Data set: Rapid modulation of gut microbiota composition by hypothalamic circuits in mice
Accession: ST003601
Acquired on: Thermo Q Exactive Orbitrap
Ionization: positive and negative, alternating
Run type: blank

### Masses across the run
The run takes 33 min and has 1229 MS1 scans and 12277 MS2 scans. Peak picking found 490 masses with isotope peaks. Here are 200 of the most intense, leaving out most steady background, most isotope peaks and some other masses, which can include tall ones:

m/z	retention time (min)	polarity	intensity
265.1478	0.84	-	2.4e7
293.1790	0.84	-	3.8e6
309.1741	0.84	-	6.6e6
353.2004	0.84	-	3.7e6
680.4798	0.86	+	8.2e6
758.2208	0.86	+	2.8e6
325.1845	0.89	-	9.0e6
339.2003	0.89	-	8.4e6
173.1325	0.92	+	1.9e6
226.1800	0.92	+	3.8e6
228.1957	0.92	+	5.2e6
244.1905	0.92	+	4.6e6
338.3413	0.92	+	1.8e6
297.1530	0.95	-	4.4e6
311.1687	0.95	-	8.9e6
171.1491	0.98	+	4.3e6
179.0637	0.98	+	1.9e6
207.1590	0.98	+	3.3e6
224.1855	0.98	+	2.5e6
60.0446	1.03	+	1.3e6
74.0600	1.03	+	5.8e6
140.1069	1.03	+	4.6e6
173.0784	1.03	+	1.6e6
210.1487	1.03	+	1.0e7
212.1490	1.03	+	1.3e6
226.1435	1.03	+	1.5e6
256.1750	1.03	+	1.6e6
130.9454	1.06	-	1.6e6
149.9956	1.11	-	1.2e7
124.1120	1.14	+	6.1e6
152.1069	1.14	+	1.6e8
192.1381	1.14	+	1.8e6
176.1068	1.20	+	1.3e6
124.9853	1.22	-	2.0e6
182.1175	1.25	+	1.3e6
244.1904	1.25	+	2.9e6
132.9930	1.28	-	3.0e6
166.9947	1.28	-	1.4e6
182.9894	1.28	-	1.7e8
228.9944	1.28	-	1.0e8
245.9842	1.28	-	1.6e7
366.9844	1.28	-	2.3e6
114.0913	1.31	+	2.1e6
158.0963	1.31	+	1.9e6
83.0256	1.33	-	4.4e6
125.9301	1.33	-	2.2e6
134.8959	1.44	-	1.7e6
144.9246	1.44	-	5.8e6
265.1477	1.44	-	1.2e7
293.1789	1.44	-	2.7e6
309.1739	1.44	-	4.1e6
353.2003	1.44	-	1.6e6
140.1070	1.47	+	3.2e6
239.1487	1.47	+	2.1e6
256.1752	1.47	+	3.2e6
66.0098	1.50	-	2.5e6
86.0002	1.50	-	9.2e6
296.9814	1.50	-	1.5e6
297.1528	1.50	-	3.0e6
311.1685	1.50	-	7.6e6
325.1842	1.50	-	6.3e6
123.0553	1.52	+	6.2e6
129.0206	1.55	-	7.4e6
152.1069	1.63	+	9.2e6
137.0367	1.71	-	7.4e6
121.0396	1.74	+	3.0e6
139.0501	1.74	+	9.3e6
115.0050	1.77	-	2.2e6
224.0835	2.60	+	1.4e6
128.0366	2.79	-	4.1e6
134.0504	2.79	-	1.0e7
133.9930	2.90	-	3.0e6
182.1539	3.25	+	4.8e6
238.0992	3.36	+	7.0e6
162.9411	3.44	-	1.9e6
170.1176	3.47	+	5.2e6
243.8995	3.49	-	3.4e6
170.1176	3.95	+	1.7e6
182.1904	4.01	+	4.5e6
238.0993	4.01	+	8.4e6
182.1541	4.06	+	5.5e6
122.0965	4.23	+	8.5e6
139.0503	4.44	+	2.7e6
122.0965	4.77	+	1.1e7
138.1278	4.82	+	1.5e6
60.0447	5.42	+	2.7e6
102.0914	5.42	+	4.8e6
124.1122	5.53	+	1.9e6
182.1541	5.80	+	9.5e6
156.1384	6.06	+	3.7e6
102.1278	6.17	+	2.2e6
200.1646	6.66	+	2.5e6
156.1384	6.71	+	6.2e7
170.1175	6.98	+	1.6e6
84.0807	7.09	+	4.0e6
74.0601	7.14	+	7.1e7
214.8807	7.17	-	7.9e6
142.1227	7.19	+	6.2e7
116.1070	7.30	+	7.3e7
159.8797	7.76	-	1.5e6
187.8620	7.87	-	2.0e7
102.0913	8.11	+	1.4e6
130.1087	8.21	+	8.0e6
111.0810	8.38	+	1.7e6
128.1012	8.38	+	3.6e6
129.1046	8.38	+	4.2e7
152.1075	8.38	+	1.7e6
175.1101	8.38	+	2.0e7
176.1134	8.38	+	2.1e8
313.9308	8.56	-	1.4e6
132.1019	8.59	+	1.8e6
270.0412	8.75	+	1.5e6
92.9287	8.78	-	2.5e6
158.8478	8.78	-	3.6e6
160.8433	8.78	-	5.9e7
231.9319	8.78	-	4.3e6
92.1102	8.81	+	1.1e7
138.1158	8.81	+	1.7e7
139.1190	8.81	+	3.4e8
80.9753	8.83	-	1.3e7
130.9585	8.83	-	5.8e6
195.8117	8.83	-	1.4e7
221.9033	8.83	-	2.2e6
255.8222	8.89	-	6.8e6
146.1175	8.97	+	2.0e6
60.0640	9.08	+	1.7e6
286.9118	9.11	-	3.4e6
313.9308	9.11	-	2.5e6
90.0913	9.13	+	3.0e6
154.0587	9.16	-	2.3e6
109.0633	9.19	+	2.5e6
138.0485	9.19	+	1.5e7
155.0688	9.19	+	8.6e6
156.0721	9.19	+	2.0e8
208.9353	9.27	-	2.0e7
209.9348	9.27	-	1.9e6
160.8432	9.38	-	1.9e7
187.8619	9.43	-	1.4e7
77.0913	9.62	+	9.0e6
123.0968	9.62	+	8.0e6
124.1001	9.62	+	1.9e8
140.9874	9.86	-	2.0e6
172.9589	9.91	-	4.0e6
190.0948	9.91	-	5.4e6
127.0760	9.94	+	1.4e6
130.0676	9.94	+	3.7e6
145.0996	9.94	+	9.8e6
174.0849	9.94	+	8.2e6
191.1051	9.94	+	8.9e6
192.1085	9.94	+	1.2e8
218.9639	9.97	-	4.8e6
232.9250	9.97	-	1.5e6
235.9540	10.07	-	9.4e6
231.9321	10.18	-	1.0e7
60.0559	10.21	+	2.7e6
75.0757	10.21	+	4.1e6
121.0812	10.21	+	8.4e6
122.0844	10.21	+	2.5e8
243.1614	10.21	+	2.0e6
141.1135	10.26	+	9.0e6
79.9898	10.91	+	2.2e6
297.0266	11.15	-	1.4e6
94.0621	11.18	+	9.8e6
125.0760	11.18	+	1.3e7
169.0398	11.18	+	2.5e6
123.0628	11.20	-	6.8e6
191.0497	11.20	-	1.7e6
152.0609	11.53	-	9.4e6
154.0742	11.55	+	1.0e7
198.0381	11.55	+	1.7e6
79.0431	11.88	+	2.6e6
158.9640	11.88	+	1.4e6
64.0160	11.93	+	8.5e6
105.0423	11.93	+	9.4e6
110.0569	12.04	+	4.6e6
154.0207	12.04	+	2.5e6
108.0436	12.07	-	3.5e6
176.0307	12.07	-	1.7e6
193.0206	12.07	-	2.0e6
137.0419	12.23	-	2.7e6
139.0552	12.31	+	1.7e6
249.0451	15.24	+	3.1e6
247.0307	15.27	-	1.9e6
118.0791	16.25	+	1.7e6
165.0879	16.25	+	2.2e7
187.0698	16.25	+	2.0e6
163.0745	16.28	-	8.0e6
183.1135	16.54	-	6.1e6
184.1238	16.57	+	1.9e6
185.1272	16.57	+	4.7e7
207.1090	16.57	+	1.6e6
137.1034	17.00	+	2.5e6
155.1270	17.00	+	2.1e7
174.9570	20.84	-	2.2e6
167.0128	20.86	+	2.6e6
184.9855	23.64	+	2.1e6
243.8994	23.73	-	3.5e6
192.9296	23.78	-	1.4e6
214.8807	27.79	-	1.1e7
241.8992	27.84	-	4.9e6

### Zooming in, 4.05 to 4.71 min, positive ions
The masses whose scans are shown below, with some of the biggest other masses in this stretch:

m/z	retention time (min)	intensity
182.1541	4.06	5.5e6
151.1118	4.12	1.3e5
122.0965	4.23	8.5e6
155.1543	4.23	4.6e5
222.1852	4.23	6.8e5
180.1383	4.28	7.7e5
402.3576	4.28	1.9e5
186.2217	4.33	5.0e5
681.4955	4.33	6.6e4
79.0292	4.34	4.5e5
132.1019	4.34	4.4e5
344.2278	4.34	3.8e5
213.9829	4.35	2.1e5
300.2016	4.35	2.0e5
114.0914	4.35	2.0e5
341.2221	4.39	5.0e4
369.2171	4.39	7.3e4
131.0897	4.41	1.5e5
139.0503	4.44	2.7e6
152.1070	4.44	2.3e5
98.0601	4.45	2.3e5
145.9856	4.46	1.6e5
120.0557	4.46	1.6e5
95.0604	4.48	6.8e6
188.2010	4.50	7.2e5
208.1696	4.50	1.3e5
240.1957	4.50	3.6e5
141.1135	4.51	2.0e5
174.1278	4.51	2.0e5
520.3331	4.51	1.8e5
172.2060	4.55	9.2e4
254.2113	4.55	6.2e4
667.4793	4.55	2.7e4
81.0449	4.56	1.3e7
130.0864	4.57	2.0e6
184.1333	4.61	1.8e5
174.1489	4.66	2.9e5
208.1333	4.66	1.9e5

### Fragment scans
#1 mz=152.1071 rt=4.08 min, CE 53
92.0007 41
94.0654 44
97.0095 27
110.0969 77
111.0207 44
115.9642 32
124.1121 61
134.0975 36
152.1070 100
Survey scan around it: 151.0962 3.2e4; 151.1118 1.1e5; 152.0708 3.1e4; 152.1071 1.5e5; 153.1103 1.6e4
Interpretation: Ion formula probably C9H14NO+. (p = 0.88).
Assigned peaks:
- 94.0654 C6H8N+ (C3H6O lost)
- 110.0969 C7H12N+ (C2H2O lost)
- 124.1121 C8H14N+ (CO lost)
- 134.0975 C9H12N+ (H2O lost)
- 152.1070 precursor

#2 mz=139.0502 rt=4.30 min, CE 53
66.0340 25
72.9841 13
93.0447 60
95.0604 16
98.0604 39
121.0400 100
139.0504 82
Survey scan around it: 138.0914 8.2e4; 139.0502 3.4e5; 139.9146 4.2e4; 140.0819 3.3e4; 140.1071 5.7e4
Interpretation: [M+H]+ of C6H6N2O2; probably Urocanic acid, O=C(O)C=Cc1cnc[nH]1 or a near isomer. (p = 0.72). Likely class: Azoles.
Assigned peaks:
- 66.0340 C4H4N+ (C2H3NO2 lost)
- 93.0447 C5H5N2+ (CH2O2 lost)
- 95.0604 C5H7N2+ (CO2 lost)
- 121.0400 C6H5N2O+ (H2O lost)
- 139.0504 precursor
Possible structures for C6H6N2O2 [M+H]+ (probability):
- Urocanic acid, O=C(O)C=Cc1cnc[nH]1 (0.40)
- something else (0.60)

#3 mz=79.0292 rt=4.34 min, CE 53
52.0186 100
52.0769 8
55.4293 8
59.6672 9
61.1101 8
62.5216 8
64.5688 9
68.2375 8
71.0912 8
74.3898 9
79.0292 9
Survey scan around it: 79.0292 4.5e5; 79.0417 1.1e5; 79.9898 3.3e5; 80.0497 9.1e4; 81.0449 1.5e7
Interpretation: Likely formula C4H2N2 ([M+H]+, ion C4H3N2+). A better scan would help confirm this. (p = 0.87).
Assigned peaks:
- 52.0186 C3H2N+ (HCN lost)
- 79.0292 precursor
Possible structures for C4H2N2 [M+H]+ (probability):
- fumaronitrile, N#CC=CC#N (0.33)
- something else (0.67)

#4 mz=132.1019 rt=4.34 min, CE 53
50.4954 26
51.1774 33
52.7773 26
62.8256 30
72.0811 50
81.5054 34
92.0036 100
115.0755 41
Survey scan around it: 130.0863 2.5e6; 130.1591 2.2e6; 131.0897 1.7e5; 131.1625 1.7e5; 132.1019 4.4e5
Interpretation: Composition C6H14NO2+; not identified further. Much of the strong signal is not assigned to this ion.

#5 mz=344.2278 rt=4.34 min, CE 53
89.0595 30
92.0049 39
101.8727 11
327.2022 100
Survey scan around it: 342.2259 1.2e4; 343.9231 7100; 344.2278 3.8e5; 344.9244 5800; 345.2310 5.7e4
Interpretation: Likely heptaethylene glycol, OCCOCCOCCOCCOCCOCCOCCO (C14H30O8, [M+NH4]+). A better scan would help confirm this. (p = 0.81).
Assigned peaks:
- 89.0595 C4H9O2+ (piece *CCOCCO)
- 327.2022 C14H31O8+ (NH3 lost)
Possible structures for C14H30O8 [M+NH4]+ (probability):
- heptaethylene glycol, OCCOCCOCCOCCOCCOCCOCCO (0.81)
- something else (0.19)

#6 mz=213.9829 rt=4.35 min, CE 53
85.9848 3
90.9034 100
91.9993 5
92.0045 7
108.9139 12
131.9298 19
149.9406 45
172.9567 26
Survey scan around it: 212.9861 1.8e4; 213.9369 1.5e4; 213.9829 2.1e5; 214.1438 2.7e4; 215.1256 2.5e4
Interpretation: Likely inorganic or metal-containing ion. (p = 0.80)

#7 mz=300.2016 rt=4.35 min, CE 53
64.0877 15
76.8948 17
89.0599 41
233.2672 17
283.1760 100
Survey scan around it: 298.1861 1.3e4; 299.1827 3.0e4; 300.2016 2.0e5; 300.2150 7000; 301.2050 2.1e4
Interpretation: Likely Hexaethylene glycol, OCCOCCOCCOCCOCCOCCO (C12H26O7, [M+NH4]+). A better scan would help confirm this. (p = 0.71).
Assigned peaks:
- 89.0599 C4H9O2+ (piece *CCOCCO)
- 283.1760 C12H27O7+ (NH3 lost)
Possible structures for C12H26O7 [M+NH4]+ (probability):
- Hexaethylene glycol, OCCOCCOCCOCCOCCOCCO (0.71)
- something else (0.29)

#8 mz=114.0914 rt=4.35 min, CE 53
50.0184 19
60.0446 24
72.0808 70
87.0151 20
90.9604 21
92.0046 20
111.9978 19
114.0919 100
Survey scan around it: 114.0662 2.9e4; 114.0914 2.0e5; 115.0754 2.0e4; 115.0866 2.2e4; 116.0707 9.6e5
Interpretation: Ion formula probably C6H12NO+.

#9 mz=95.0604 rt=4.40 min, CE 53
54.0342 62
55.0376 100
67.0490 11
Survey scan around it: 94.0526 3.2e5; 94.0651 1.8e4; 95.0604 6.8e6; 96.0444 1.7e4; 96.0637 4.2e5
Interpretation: Ion formula probably C5H7N2+. Much of the strong signal is not assigned to this ion.

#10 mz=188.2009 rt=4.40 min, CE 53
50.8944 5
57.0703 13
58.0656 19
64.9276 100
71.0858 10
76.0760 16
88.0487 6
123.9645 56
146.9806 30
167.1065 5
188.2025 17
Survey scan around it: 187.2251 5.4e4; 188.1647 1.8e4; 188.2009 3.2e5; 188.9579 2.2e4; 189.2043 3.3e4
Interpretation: Composition C11H26NO+; not identified further. Much of the strong signal is not assigned to this ion.

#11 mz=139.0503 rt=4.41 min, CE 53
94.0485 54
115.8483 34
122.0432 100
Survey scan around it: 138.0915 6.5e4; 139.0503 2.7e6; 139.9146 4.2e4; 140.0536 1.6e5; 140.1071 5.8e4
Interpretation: Composition C6H7N2O2+; not identified further. A better scan would help confirm this. Much of the strong signal is not assigned to this ion.

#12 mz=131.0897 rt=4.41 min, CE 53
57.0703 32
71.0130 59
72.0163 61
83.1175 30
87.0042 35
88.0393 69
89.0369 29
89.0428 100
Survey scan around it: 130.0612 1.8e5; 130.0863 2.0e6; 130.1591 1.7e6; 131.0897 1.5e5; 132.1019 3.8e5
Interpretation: Composition C6H12NO2+; not identified further. The selected precursor is its M+1 isotope peak. The spectrum may be mixed.

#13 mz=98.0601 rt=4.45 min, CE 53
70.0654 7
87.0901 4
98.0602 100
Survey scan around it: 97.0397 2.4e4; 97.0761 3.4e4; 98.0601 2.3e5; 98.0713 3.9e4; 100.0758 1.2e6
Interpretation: Composition C5H8NO+; not identified further. A better scan would help confirm this. (p = 0.95).
Assigned peaks:
- 70.0654 C4H8N+ (CO lost)
- 98.0602 precursor
Possible structures (probability):
- 2,5-Dimethyloxazole, Cc1cnc(C)o1 as [M+H]+ (0.08)
- Proline, O=C(O)C1CCCN1 as [M+H-H2O]+ (0.03)
- 1-ethenyl-3-methylaziridin-2-one, C=CN1C(=O)C1C as [M+H]+ (0.03)
- something else (0.86)

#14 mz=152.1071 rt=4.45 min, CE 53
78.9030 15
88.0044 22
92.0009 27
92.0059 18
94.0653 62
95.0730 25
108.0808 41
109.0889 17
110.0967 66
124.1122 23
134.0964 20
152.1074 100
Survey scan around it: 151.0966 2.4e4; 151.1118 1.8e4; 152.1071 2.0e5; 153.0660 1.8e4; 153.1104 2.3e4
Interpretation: Composition C9H14NO+; not identified further. (p = 0.95).
Assigned peaks:
- 94.0653 C6H8N+ (C3H6O lost)
- 108.0808 C7H10N+ (C2H4O lost)
- 110.0967 C7H12N+ (C2H2O lost)
- 124.1122 C8H14N+ (CO lost)
- 134.0964 C9H12N+ (H2O lost)
- 152.1074 precursor
Possible structures for C9H13NO [M+H]+ (probability):
- CC1CC(=O)C2=C1CCCN2 (0.08)
- 2-(1-pyrrolidinyl)-2-cyclopenten-1-one, O=C1CCC=C1N1CCCC1 (0.04)
- something else (0.88)

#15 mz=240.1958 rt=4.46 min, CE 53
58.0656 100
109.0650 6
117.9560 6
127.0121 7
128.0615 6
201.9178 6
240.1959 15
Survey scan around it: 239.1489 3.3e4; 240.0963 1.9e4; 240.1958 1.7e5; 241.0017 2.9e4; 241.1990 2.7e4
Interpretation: Ion formula probably C14H26NO2+. (p = 0.64).
Assigned peaks:
- 58.0656 C3H8N+
- 109.0650 C7H9O+
- 240.1959 precursor

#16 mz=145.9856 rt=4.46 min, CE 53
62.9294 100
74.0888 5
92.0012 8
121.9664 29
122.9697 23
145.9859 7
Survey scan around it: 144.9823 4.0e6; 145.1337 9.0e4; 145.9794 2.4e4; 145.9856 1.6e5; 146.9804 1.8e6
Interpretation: Likely inorganic or metal-containing ion. (p = 0.80)

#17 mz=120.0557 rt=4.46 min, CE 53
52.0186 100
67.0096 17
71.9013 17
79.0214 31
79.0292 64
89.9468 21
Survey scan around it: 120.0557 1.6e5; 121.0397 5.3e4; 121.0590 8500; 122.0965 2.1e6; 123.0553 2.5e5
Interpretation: Composition C6H6N3+; not identified further. (p = 0.98).
Assigned peaks:
- 52.0186 C3H2N+ (C3H4N2 lost)
- 79.0292 C4H3N2+ (C2H3N lost)

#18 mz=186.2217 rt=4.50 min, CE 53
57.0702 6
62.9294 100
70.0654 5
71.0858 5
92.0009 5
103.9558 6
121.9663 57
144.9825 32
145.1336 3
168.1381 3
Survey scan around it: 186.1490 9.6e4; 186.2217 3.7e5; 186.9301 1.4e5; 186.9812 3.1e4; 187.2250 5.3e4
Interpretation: Composition C12H28N+; not identified further. Much of the strong signal is not assigned to this ion.

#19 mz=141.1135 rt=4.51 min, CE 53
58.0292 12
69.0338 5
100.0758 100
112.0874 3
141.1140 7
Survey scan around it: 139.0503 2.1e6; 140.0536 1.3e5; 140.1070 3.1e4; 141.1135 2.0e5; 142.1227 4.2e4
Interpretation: Ion formula probably C6H13N4+.

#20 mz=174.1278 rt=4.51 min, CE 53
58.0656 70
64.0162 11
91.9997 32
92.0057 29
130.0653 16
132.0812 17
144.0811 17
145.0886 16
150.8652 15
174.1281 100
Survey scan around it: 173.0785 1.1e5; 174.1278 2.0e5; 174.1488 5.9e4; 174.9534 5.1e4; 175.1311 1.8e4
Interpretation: Ion formula probably C12H16N+. The call may need more than this one scan. (p = 0.82).
Assigned peaks:
- 58.0656 C3H8N+
- 130.0653 C9H8N+ (C3H8 lost)
- 132.0812 C9H10N+ (C3H6 lost)
- 144.0811 C10H10N+ (C2H6 lost)
- 145.0886 C10H11N+•
- 174.1281 precursor

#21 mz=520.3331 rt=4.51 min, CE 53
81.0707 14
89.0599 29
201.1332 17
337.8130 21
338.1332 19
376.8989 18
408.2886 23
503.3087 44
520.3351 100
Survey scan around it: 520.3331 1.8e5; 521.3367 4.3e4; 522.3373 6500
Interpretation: Ion formula probably C22H50NO12+. A better scan would help confirm this.

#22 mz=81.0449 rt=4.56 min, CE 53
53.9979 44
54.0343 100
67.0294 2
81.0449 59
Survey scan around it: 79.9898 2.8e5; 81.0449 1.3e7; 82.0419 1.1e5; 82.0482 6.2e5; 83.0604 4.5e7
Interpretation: Likely formula C4H4N2 ([M+H]+, ion C4H5N2+). (p = 0.90).
Assigned peaks:
- 54.0343 C3H4N+ (HCN lost)
- 81.0449 precursor

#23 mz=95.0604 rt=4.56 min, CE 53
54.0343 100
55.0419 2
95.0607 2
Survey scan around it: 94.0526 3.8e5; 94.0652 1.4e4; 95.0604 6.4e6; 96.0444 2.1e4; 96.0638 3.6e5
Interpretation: Composition C5H7N2+; not identified further. (p = 1.00).
Assigned peaks:
- 54.0343 C3H4N+ (C2H3N lost)
- 95.0607 precursor

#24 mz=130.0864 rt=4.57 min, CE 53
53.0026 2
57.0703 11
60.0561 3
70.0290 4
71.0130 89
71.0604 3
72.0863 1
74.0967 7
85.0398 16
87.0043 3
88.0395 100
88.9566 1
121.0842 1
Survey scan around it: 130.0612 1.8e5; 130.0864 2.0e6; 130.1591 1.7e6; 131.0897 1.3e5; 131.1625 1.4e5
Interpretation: Likely formula C6H11NO2 ([M+H]+, ion C6H12NO2+). (p = 0.95).
Assigned peaks:
- 57.0703 C4H9+ (C2H3NO2 lost)
- 70.0290 C3H4NO+ (C3H8O lost)
- 71.0130 C3H3O2+ (C3H9N lost)
- 74.0967 C4H12N+ (C2O2 lost)
- 88.0395 C3H6NO2+ (C3H6 lost)
Possible structures for C6H11NO2 [M+H]+ (probability):
- CC(C)NC(=O)C=CO (in silico) (0.09)
- 3-propoxyprop-2-enamide, CCCOC=CC(N)=O (0.03)
- 3-hydroxy-N-propylprop-2-enamide, CCCNC(=O)C=CO (0.03)
- something else (0.85)

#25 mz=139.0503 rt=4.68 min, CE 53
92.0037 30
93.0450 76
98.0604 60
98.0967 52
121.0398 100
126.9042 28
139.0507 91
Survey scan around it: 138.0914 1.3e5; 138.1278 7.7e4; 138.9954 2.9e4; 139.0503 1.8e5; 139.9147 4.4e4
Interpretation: Likely formula C6H6N2O2 ([M+H]+, ion C6H7N2O2+). (p = 0.83).
Assigned peaks:
- 93.0450 C5H5N2+ (CH2O2 lost)
- 121.0398 C6H5N2O+ (H2O lost)
- 139.0507 precursor
Possible structures for C6H6N2O2 [M+H]+ (probability):
- Urocanic acid, O=C(O)C=Cc1cnc[nH]1 (0.47)
- 2-aminonicotinic acid, Nc1ncccc1C(=O)O (0.04)
- something else (0.49)

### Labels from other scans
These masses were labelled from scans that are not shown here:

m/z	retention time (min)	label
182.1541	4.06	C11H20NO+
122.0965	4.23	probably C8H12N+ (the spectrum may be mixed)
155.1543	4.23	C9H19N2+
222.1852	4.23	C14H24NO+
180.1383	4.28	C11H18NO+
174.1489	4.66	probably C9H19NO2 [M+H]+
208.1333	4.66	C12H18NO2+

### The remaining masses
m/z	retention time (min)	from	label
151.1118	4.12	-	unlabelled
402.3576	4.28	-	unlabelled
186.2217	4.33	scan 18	probably C12H28N+ (the spectrum may be mixed)
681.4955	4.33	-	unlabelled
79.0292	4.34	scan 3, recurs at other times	probably C4H2N2 [M+H]+ (perhaps background, or a peak's tail)
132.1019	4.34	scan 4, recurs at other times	probably C6H14NO2+ (the spectrum may be mixed) (perhaps background, or a peak's tail)
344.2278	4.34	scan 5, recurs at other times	likely heptaethylene glycol, C14H30O8 [M+NH4]+, usually a lab contaminant (perhaps background, or a peak's tail)
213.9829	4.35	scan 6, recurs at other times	probably an inorganic or metal-containing ion (perhaps background, or a peak's tail)
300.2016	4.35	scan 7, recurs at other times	likely Hexaethylene glycol, C12H26O7 [M+NH4]+, usually a lab contaminant (perhaps background, or a peak's tail)
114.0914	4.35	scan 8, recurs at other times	tentatively C6H12NO+ (perhaps background, or a peak's tail)
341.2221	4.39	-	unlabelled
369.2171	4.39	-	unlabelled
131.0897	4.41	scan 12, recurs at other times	perhaps an isotope peak of C6H12NO2+ (perhaps background, or a peak's tail)
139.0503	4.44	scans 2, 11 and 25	likely Urocanic acid or an isomer, C6H6N2O2 [M+H]+
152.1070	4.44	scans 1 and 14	tentatively C9H14NO+
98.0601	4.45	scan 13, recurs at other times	probably C5H8NO+ (perhaps background, or a peak's tail)
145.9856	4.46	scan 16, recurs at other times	probably an inorganic or metal-containing ion (perhaps background, or a peak's tail)
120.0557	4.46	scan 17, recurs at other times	C6H6N3+ (perhaps background, or a peak's tail)
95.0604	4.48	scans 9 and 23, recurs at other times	tentatively C5H7N2+ (the spectrum may be mixed) (perhaps background, or a peak's tail)
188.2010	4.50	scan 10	probably C11H26NO+ (the spectrum may be mixed)
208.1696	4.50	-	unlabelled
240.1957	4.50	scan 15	tentatively C14H26NO2+
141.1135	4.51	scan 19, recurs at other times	tentatively C6H13N4+ (perhaps background, or a peak's tail)
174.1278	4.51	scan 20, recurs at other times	tentatively C12H16N+ (perhaps background, or a peak's tail)
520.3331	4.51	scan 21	tentatively C22H50NO12+
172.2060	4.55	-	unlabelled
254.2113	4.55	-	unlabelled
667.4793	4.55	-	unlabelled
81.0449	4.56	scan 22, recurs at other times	probably C4H4N2 [M+H]+ (perhaps background, or a peak's tail)
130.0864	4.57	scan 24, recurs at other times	probably C6H11NO2 [M+H]+ (perhaps background, or a peak's tail)
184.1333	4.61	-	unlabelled